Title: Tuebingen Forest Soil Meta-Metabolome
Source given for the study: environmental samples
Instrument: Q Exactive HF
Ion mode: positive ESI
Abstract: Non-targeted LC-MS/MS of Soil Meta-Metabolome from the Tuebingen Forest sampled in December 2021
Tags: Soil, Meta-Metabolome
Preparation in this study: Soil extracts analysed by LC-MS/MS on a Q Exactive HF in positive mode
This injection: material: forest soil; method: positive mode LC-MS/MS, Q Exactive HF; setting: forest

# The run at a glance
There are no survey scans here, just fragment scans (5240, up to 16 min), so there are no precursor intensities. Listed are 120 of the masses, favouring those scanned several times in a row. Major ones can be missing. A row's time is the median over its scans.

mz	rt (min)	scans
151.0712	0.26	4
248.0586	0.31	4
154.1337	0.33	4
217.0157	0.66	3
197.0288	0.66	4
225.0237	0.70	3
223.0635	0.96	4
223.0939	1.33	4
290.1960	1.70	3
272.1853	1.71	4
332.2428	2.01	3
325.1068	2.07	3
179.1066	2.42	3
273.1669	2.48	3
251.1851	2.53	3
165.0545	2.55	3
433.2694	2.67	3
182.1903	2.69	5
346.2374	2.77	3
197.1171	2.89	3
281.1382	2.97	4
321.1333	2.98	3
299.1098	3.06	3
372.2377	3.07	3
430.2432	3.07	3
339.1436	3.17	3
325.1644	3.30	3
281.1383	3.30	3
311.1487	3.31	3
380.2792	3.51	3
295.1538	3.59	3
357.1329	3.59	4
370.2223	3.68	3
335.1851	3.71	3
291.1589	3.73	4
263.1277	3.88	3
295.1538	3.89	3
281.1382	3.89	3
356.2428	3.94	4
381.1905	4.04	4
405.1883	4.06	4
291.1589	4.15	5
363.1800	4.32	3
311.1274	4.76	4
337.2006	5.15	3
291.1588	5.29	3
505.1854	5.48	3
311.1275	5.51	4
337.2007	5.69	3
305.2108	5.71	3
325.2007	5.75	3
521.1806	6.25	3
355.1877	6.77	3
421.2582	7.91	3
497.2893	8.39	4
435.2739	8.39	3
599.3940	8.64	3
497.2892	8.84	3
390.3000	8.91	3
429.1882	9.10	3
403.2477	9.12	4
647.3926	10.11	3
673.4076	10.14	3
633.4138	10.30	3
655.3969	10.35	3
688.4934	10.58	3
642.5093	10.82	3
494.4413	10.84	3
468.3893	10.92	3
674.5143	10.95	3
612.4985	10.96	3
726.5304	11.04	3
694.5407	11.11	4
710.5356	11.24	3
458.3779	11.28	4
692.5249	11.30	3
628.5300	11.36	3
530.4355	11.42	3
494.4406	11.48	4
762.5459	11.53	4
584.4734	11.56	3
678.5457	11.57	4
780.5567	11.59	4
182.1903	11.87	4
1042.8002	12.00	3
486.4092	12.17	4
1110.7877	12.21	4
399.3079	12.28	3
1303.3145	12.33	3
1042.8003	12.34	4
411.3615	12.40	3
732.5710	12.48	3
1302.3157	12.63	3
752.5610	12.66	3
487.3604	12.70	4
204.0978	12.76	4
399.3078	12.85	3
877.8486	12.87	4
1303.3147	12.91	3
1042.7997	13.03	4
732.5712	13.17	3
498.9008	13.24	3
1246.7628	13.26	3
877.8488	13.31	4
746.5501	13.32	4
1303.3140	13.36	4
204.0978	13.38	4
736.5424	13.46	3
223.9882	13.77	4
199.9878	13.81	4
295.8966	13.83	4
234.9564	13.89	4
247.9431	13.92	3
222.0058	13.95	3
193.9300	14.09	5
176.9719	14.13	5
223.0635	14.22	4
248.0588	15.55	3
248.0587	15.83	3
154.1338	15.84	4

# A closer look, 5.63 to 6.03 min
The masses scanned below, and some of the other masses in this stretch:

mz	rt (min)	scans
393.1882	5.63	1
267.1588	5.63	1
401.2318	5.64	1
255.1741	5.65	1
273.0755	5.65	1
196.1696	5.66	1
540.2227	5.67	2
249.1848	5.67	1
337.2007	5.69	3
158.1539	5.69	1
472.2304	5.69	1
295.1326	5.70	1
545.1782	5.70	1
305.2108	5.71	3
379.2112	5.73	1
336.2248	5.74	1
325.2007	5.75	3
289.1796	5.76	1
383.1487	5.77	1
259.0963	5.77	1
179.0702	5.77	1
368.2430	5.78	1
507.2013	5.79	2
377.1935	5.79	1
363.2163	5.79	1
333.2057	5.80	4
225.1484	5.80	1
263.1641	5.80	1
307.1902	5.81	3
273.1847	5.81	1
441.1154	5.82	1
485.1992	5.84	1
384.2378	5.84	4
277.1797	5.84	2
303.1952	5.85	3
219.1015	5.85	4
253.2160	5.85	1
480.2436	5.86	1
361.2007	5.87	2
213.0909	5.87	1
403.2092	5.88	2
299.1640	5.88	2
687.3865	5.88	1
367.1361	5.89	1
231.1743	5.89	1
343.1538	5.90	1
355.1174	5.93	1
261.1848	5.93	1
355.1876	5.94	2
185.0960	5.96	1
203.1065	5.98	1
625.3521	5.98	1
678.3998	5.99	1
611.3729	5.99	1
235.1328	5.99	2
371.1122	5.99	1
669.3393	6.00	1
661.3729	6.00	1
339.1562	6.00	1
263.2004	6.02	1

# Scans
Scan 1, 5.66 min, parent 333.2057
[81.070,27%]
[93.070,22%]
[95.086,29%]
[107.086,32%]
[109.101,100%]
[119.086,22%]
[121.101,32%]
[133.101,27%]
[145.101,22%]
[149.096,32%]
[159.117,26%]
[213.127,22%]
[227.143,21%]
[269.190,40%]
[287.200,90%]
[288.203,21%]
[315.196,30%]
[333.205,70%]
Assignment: Composition C20H29O4+; not identified further.
Annotated peaks: 81.070 C6H9+; 93.070 C7H9+; 95.086 C7H11+; 107.086 C8H11+; 109.101 C8H13+; 119.086 C9H11+; 213.127 C15H17O+ loss of C5H12O3; 227.143 C16H19O+ loss of C4H10O3; 269.190 C19H25O+ loss of CH2O2 + H2O; 287.200 C19H27O2+ loss of CH2O2; 315.196 C20H27O3+ loss of H2O; 333.205 precursor

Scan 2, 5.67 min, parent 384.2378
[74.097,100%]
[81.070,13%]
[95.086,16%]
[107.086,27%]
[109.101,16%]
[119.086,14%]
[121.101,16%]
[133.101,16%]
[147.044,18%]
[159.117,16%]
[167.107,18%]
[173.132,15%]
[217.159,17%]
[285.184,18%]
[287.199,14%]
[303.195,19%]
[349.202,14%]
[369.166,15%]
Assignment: Composition C20H34NO6+; not identified further.
Annotated peaks: 81.070 C6H9+; 95.086 C7H11+; 107.086 C8H11+; 109.101 C8H13+; 119.086 C9H11+; 147.044 C9H7O2+; 167.107 C10H15O2+; 217.159 C15H21O+ loss of C5H13NO5; 285.184 C19H25O2+; 303.195 C19H27O3+

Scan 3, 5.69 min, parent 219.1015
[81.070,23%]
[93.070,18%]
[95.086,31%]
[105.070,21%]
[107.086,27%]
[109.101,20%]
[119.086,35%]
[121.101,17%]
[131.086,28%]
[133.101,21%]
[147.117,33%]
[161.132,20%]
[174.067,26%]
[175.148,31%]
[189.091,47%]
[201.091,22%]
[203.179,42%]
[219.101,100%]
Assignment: Composition C13H15O3+; not identified further.
Annotated peaks: 81.070 C6H9+ loss of C7H6O3; 93.070 C7H9+ loss of C6H6O3; 95.086 C7H11+ loss of C6H4O3; 105.070 C8H9+ loss of C5H6O3; 107.086 C8H11+ loss of C5H4O3; 119.086 C9H11+ loss of C4H4O3; 174.067 C11H10O2+•; 189.091 C12H13O2+ loss of CH2O; 201.091 C13H13O2+ loss of H2O; 219.101 precursor

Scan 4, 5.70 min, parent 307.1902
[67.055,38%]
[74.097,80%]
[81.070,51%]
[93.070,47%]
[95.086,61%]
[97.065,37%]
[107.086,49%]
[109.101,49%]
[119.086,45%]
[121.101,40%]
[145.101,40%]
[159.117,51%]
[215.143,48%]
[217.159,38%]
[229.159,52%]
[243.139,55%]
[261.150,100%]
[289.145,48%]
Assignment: Composition C18H27O4+; not identified further.
Annotated peaks: 67.055 C5H7+; 81.070 C6H9+; 93.070 C7H9+; 95.086 C7H11+; 97.065 C6H9O+; 107.086 C8H11+; 109.101 C8H13+ loss of C10H14O4; 119.086 C9H11+ loss of C9H16O4; 215.143 C15H19O+ loss of C3H8O3; 217.159 C15H21O+ loss of C3H6O3; 229.159 C16H21O+ loss of C2H6O3; 243.139 C16H19O2+; 261.150 C16H21O3+ loss of C2H6O

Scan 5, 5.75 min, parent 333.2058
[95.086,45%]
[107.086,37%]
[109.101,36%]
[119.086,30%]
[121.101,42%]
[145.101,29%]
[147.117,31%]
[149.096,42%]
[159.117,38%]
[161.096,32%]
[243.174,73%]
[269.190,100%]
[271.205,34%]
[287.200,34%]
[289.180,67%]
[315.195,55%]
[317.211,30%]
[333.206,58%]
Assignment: Composition C20H29O4+; not identified further.
Annotated peaks: 95.086 C7H11+; 107.086 C8H11+; 109.101 C8H13+; 119.086 C9H11+; 161.096 C11H13O+ loss of C9H16O3; 243.174 C17H23O+ loss of C3H6O3; 269.190 C19H25O+ loss of CH2O2 + H2O; 271.205 C19H27O+ loss of CH2O3; 289.180 C18H25O3+ loss of C2H4O; 315.195 C20H27O3+ loss of H2O; 333.206 precursor

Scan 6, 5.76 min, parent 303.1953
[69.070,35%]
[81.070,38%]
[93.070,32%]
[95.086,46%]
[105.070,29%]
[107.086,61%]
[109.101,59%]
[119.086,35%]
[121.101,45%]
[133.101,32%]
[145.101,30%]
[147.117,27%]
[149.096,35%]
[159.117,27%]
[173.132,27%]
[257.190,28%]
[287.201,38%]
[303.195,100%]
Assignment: Composition C19H27O3+; not identified further.
Annotated peaks: 69.070 C5H9+; 81.070 C6H9+; 93.070 C7H9+; 95.086 C7H11+; 105.070 C8H9+ loss of C11H18O3; 107.086 C8H11+ loss of C11H16O3; 109.101 C8H13+ loss of C11H14O3; 119.086 C9H11+ loss of C10H16O3; 257.190 C18H25O+ loss of CH2O2; 303.195 precursor

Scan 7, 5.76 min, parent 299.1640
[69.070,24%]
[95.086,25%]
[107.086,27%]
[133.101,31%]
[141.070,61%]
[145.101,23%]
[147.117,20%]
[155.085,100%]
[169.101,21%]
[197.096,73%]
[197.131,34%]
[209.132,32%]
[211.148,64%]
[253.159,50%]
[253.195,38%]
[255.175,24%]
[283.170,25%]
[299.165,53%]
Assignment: Composition C19H23O3+; not identified further.
Annotated peaks: 69.070 C5H9+; 95.086 C7H11+; 107.086 C8H11+ loss of C11H12O3; 141.070 C11H9+ loss of C8H14O3; 155.085 C12H11+ loss of C7H12O3; 169.101 C13H13+ loss of C6H10O3; 197.096 C14H13O+ loss of C5H10O2; 209.132 C16H17+ loss of C3H6O3; 211.148 C16H19+ loss of C3H4O3; 253.159 C18H21O+ loss of CH2O2; 255.175 C18H23O+ loss of CO2; 299.165 precursor

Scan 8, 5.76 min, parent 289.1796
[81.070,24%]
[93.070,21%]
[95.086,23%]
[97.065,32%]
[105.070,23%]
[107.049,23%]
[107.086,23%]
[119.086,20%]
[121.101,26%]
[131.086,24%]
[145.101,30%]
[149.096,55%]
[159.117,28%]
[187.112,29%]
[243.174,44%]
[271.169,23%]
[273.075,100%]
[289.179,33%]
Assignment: Composition C18H25O3+; not identified further.
Annotated peaks: 81.070 C6H9+; 93.070 C7H9+ loss of C11H16O3; 95.086 C7H11+ loss of C11H14O3; 97.065 C6H9O+ loss of C12H16O2; 105.070 C8H9+ loss of C10H16O3; 107.049 C7H7O+ loss of C11H18O2; 107.086 C8H11+ loss of C10H14O3; 119.086 C9H11+ loss of C9H14O3; 187.112 C13H15O+ loss of C5H10O2; 243.174 C17H23O+ loss of CH2O2; 271.169 C18H23O2+ loss of H2O; 289.179 precursor

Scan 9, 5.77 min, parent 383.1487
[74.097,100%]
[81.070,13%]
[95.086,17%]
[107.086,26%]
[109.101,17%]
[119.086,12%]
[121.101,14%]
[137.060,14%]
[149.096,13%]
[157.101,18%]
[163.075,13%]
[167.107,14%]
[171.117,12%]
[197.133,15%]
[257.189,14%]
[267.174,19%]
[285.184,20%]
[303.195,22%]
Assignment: Fragments with one fitting formula: 119.086 C9H11+, 109.101 C8H13+, 107.086 C8H11+, 95.086 C7H11+, 81.070 C6H9+.

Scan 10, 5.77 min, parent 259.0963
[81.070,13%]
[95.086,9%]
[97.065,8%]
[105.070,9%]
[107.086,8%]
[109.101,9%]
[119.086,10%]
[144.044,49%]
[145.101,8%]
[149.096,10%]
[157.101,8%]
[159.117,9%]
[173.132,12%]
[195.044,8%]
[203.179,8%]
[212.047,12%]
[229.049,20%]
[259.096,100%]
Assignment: Best ion formula, uncertain: C15H15O4+.
Annotated peaks: 81.070 C6H9+ loss of C9H6O4; 95.086 C7H11+ loss of C8H4O4; 97.065 C6H9O+ loss of C9H6O3; 105.070 C8H9+ loss of C7H6O4; 107.086 C8H11+ loss of C7H4O4; 119.086 C9H11+ loss of C6H4O4; 195.044 C13H7O2+; 212.047 C13H8O3+•; 229.049 C13H9O4+ loss of C2H6; 259.096 precursor
Chance of each structure for C15H14O4 [M+H]+: 0.06 Archangin, COC(C)(C)c1cc2c(ccc3ccc(=O)oc32)o1; 0.04 Xanthoxyletin, COc1c2c(cc3oc(=O)ccc13)OC(C)(C)C=C2; 0.03 Luvangetin, COc1c2c(cc3ccc(=O)oc13)C=CC(C)(C)O2; 0.87 none of these

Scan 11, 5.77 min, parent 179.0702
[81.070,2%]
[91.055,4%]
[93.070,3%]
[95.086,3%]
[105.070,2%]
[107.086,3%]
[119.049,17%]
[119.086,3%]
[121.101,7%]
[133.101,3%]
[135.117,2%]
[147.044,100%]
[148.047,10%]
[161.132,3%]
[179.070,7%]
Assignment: Composition C10H11O3+; not identified further.
Annotated peaks: 91.055 C7H7+ loss of C3H4O3; 119.049 C8H7O+ loss of C2H4O2; 147.044 C9H7O2+ loss of CH4O; 179.070 precursor

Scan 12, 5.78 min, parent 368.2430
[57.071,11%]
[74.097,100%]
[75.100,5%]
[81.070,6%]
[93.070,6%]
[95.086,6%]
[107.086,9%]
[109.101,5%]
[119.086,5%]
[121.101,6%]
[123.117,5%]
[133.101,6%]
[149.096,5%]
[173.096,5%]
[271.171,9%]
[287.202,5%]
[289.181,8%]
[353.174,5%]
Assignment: Composition C20H34NO5+; not identified further.
Annotated peaks: 57.071 C4H9+; 81.070 C6H9+; 93.070 C7H9+; 95.086 C7H11+; 107.086 C8H11+; 109.101 C8H13+; 119.086 C9H11+; 123.117 C9H15+; 173.096 C12H13O+; 289.181 C18H25O3+

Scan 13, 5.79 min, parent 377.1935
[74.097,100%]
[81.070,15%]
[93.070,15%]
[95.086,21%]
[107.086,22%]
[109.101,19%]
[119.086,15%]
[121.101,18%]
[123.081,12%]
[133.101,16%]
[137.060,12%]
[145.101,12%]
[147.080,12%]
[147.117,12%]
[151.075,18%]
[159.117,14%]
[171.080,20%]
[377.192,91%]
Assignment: Fragments with one fitting formula: 123.081 C8H11O+, 119.086 C9H11+, 109.101 C8H13+, 107.086 C8H11+, 95.086 C7H11+, 93.070 C7H9+, 81.070 C6H9+, 74.097 C4H12N+.

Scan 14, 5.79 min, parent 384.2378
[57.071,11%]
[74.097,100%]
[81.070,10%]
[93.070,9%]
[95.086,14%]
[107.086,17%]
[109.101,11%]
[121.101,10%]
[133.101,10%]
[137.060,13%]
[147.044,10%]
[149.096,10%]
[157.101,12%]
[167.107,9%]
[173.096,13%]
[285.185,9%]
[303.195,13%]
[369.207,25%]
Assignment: Composition C20H34NO6+; not identified further.
Annotated peaks: 57.071 C4H9+; 81.070 C6H9+; 93.070 C7H9+; 95.086 C7H11+; 107.086 C8H11+; 109.101 C8H13+; 137.060 C8H9O2+; 147.044 C9H7O2+; 167.107 C10H15O2+; 173.096 C12H13O+; 285.185 C19H25O2+; 303.195 C19H27O3+

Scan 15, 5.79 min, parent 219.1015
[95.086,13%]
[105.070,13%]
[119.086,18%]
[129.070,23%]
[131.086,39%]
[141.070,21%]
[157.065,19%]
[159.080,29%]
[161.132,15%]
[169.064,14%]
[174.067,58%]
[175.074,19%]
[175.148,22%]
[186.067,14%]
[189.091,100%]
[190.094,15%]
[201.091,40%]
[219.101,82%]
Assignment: Composition C13H15O3+; not identified further.
Annotated peaks: 95.086 C7H11+ loss of C6H4O3; 105.070 C8H9+ loss of C5H6O3; 119.086 C9H11+ loss of C4H4O3; 129.070 C10H9+ loss of C3H6O3; 141.070 C11H9+ loss of C2H6O3; 157.065 C11H9O+ loss of C2H6O2; 159.080 C11H11O+ loss of C2H4O2; 169.064 C12H9O+; 174.067 C11H10O2+•; 186.067 C12H10O2+•; 189.091 C12H13O2+ loss of CH2O; 201.091 C13H13O2+ loss of H2O; 219.101 precursor

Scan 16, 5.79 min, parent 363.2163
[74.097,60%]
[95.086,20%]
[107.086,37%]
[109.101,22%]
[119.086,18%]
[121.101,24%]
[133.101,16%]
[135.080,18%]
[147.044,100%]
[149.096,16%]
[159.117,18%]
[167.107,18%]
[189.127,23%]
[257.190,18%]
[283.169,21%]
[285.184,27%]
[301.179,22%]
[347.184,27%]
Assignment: Likely formula C21H30O5 ([M+H]+, ion C21H31O5+).
Annotated peaks: 95.086 C7H11+; 107.086 C8H11+; 109.101 C8H13+; 119.086 C9H11+; 135.080 C9H11O+; 147.044 C9H7O2+; 167.107 C10H15O2+ loss of C11H16O3; 189.127 C13H17O+ loss of C8H14O4; 257.190 C18H25O+ loss of C3H6O4; 283.169 C19H23O2+; 301.179 C19H25O3+ loss of C2H6O2
Chance of each structure for C21H30O5 [M+H]+: 0.07 ludongnin G, COC1OCC2(C)CCCC3(COC(=O)C45CC(CCC43)C(C)C5=O)C12; 0.05 CC(=O)OC12CCC3C(CCC4C(C)(C(=O)O)CCCC34C)(CC1=O)C2; 0.88 none of these

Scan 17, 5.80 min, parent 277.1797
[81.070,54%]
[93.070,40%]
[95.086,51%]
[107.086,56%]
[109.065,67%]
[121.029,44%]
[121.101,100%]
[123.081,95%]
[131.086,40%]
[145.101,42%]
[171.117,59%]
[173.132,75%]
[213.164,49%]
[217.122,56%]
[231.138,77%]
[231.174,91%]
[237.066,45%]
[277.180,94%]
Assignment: Composition C17H25O3+; not identified further.
Annotated peaks: 81.070 C6H9+ loss of C11H16O3; 93.070 C7H9+ loss of C10H16O3; 95.086 C7H11+ loss of C10H14O3; 107.086 C8H11+ loss of C9H14O3; 109.065 C7H9O+ loss of C10H16O2; 121.029 C7H5O2+ loss of C10H20O; 123.081 C8H11O+ loss of C9H14O2; 213.164 C16H21+ loss of CH2O2 + H2O; 217.122 C14H17O2+ loss of C3H8O; 231.138 C15H19O2+ loss of C2H6O; 231.174 C16H23O+ loss of CH2O2; 277.180 precursor

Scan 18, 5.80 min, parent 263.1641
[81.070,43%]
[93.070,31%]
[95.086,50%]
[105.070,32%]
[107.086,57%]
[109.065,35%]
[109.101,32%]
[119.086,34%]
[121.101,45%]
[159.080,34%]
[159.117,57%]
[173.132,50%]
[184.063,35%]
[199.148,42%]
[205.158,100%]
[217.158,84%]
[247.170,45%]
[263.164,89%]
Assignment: Likely formula C16H22O3 ([M+H]+, ion C16H23O3+).
Annotated peaks: 81.070 C6H9+ loss of C10H14O3; 93.070 C7H9+ loss of C9H14O3; 95.086 C7H11+ loss of C9H12O3; 105.070 C8H9+ loss of C8H14O3; 107.086 C8H11+ loss of C8H12O3; 109.065 C7H9O+ loss of C9H14O2; 109.101 C8H13+ loss of C8H10O3; 119.086 C9H11+ loss of C7H12O3; 159.080 C11H11O+ loss of C5H12O2; 199.148 C15H19+ loss of CH2O2 + H2O; 205.158 C14H21O+ loss of C2H2O2; 217.158 C15H21O+ loss of CH2O2; 263.164 precursor

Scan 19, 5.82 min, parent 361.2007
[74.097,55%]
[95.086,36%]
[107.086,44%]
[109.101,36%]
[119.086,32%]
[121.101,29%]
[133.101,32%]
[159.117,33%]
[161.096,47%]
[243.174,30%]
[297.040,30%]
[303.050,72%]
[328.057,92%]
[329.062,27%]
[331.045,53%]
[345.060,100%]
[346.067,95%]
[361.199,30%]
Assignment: Best ion formula, uncertain: C21H29O5+.
Annotated peaks: 95.086 C7H11+; 107.086 C8H11+; 109.101 C8H13+; 119.086 C9H11+; 161.096 C11H13O+; 243.174 C17H23O+ loss of C4H6O4; 361.199 precursor

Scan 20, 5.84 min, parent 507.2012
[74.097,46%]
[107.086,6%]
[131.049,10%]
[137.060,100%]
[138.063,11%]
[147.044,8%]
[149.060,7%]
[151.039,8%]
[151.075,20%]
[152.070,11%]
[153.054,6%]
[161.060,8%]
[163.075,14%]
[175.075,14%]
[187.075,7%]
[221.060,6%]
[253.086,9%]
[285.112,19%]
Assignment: Likely formula C29H30O8 ([M+H]+, ion C29H31O8+).
Annotated peaks: 107.086 C8H11+; 131.049 C9H7O+; 137.060 C8H9O2+; 147.044 C9H7O2+; 149.060 C9H9O2+; 151.039 C8H7O3+; 151.075 C9H11O2+; 153.054 C8H9O3+; 161.060 C10H9O2+; 163.075 C10H11O2+; 175.075 C11H11O2+; 187.075 C12H11O2+; 221.060 C15H9O2+; 253.086 C16H13O3+; 285.112 C17H17O4+

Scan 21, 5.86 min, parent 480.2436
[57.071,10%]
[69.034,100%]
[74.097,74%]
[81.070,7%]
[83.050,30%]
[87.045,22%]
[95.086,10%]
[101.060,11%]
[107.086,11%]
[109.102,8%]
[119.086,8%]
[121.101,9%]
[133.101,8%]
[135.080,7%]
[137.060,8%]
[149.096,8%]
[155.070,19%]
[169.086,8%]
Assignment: Best ion formula, uncertain: C21H38NO11+.
Annotated peaks: 57.071 C4H9+; 69.034 C4H5O+; 81.070 C6H9+; 83.050 C5H7O+; 87.045 C4H7O2+; 95.086 C7H11+; 101.060 C5H9O2+; 107.086 C8H11+; 109.102 C8H13+; 119.086 C9H11+; 135.080 C9H11O+; 137.060 C8H9O2+; 155.070 C8H11O3+; 169.086 C9H13O3+

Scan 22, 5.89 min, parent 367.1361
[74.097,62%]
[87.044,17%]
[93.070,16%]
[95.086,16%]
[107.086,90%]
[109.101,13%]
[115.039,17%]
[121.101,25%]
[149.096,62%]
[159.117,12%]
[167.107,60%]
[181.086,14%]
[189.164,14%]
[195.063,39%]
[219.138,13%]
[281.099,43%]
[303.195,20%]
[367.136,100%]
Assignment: Best ion formula, uncertain: C16H24NaO8+.
Annotated peaks: 87.044 C4H7O2+; 93.070 C7H9+; 95.086 C7H11+; 107.086 C8H11+; 109.101 C8H13+; 115.039 C5H7O3+; 167.107 C10H15O2+; 181.086 C10H13O3+ loss of C6H11NaO5; 195.063 C8H12NaO4+ loss of C8H12O4; 219.138 C14H19O2+ loss of C2H5NaO6; 281.099 C12H18NaO6+ loss of C4H6O2; 367.136 precursor

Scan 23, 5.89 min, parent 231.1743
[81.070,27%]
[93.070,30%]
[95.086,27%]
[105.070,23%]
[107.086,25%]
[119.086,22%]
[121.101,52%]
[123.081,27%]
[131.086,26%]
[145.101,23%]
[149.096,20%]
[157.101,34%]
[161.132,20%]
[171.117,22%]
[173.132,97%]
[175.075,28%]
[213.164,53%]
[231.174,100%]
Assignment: Composition C16H23O+; not identified further.
Annotated peaks: 81.070 C6H9+ loss of C10H14O; 93.070 C7H9+ loss of C9H14O; 95.086 C7H11+ loss of C9H12O; 105.070 C8H9+ loss of C8H14O; 107.086 C8H11+ loss of C8H12O; 119.086 C9H11+ loss of C7H12O; 123.081 C8H11O+ loss of C8H12; 161.132 C12H17+ loss of C4H6O; 213.164 C16H21+ loss of H2O; 231.174 precursor

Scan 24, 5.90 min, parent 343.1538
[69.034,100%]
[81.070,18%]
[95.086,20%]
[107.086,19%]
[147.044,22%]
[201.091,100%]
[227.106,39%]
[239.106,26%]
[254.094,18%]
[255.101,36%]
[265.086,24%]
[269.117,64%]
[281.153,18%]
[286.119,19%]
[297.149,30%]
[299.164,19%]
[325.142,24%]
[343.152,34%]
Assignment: Likely formula C20H22O5 ([M+H]+, ion C20H23O5+).
Annotated peaks: 69.034 C4H5O+; 81.070 C6H9+; 95.086 C7H11+; 107.086 C8H11+; 147.044 C9H7O2+ loss of C11H16O3; 201.091 C13H13O2+ loss of C7H10O3; 227.106 C15H15O2+ loss of C5H8O3; 239.106 C16H15O2+ loss of C4H8O3; 254.094 C16H14O3+•; 255.101 C16H15O3+ loss of C4H8O2; 265.086 C17H13O3+; 269.117 C17H17O3+ loss of C3H6O2; 281.153 C19H21O2+ loss of CH2O3; 286.119 C17H18O4+•; 297.149 C19H21O3+ loss of CH2O2; 299.164 C19H23O3+ loss of CO2; 343.152 precursor

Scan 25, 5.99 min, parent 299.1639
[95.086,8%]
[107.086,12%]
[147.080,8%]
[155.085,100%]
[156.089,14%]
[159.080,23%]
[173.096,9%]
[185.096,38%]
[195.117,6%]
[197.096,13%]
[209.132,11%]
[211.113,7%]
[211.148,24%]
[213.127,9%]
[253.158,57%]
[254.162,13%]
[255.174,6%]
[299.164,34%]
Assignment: Composition C19H23O3+; not identified further.
Annotated peaks: 95.086 C7H11+; 107.086 C8H11+ loss of C11H12O3; 155.085 C12H11+ loss of C7H12O3; 159.080 C11H11O+ loss of C8H12O2; 173.096 C12H13O+ loss of C7H10O2; 185.096 C13H13O+ loss of C6H10O2; 195.117 C15H15+ loss of C4H8O3; 197.096 C14H13O+ loss of C5H10O2; 209.132 C16H17+ loss of C3H6O3; 211.113 C15H15O+ loss of C4H8O2; 211.148 C16H19+ loss of C3H4O3; 213.127 C15H17O+ loss of C4H6O2; 253.158 C18H21O+ loss of CH2O2; 255.174 C18H23O+ loss of CO2; 299.164 precursor

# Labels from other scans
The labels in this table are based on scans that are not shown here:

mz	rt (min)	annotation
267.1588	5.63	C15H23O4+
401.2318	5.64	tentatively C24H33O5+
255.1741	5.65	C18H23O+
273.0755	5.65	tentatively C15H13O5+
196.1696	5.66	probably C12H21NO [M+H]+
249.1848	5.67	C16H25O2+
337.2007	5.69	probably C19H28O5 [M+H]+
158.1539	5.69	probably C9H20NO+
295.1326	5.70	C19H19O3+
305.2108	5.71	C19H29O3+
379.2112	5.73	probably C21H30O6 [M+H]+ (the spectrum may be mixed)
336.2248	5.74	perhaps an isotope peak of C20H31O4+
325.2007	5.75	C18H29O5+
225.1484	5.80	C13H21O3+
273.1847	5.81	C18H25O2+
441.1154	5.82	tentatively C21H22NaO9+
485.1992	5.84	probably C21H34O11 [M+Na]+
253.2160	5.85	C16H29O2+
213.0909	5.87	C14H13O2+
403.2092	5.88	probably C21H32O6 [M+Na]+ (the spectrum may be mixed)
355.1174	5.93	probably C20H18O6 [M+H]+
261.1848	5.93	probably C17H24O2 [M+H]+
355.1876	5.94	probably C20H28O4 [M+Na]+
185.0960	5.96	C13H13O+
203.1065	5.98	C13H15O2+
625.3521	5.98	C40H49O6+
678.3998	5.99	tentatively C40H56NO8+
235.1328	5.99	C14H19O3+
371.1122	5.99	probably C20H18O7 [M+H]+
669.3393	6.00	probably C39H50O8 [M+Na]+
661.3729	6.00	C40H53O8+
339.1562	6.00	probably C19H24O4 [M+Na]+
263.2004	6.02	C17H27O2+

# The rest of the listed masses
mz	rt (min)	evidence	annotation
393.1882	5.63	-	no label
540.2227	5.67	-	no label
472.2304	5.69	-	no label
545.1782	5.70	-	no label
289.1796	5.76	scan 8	C18H25O3+
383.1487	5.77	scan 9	no label
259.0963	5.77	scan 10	tentatively C15H15O4+
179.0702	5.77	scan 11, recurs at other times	C10H11O3+ (perhaps background, or a peak's tail)
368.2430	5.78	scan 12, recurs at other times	C20H34NO5+ (perhaps background, or a peak's tail)
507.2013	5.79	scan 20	probably C29H30O8 [M+H]+
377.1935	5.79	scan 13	no label
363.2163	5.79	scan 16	probably C21H30O5 [M+H]+
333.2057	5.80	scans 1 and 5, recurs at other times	C20H29O4+ (perhaps background, or a peak's tail)
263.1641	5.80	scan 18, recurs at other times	probably C16H22O3 [M+H]+ (perhaps background, or a peak's tail)
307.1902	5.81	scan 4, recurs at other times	C18H27O4+ (perhaps background, or a peak's tail)
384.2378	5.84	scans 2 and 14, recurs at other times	C20H34NO6+ (perhaps background, or a peak's tail)
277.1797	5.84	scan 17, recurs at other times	C17H25O3+ (perhaps background, or a peak's tail)
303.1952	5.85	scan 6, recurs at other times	C19H27O3+ (perhaps background, or a peak's tail)
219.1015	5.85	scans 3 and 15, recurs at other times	C13H15O3+ (perhaps background, or a peak's tail)
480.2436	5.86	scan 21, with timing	probably [M+NH4]+ of the molecule that gives 485.1992 (C21H34O11)
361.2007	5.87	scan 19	tentatively C21H29O5+
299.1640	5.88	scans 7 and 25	C19H23O3+
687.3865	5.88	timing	probably [2M+Na]+ of the molecule that gives 355.1876 (C20H28O4)
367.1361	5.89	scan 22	tentatively C16H24NaO8+
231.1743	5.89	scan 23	C16H23O+
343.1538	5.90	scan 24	probably C20H22O5 [M+H]+
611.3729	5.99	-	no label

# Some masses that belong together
- At 5.84 min, 2 masses probably come from one molecule, C21H34O11: 485.1992 [M+Na]+ and 480.2436 [M+NH4]+.
- At 5.94 min, 2 masses probably come from one molecule, C20H28O4: 355.1876 [M+Na]+ and 687.3865 [2M+Na]+.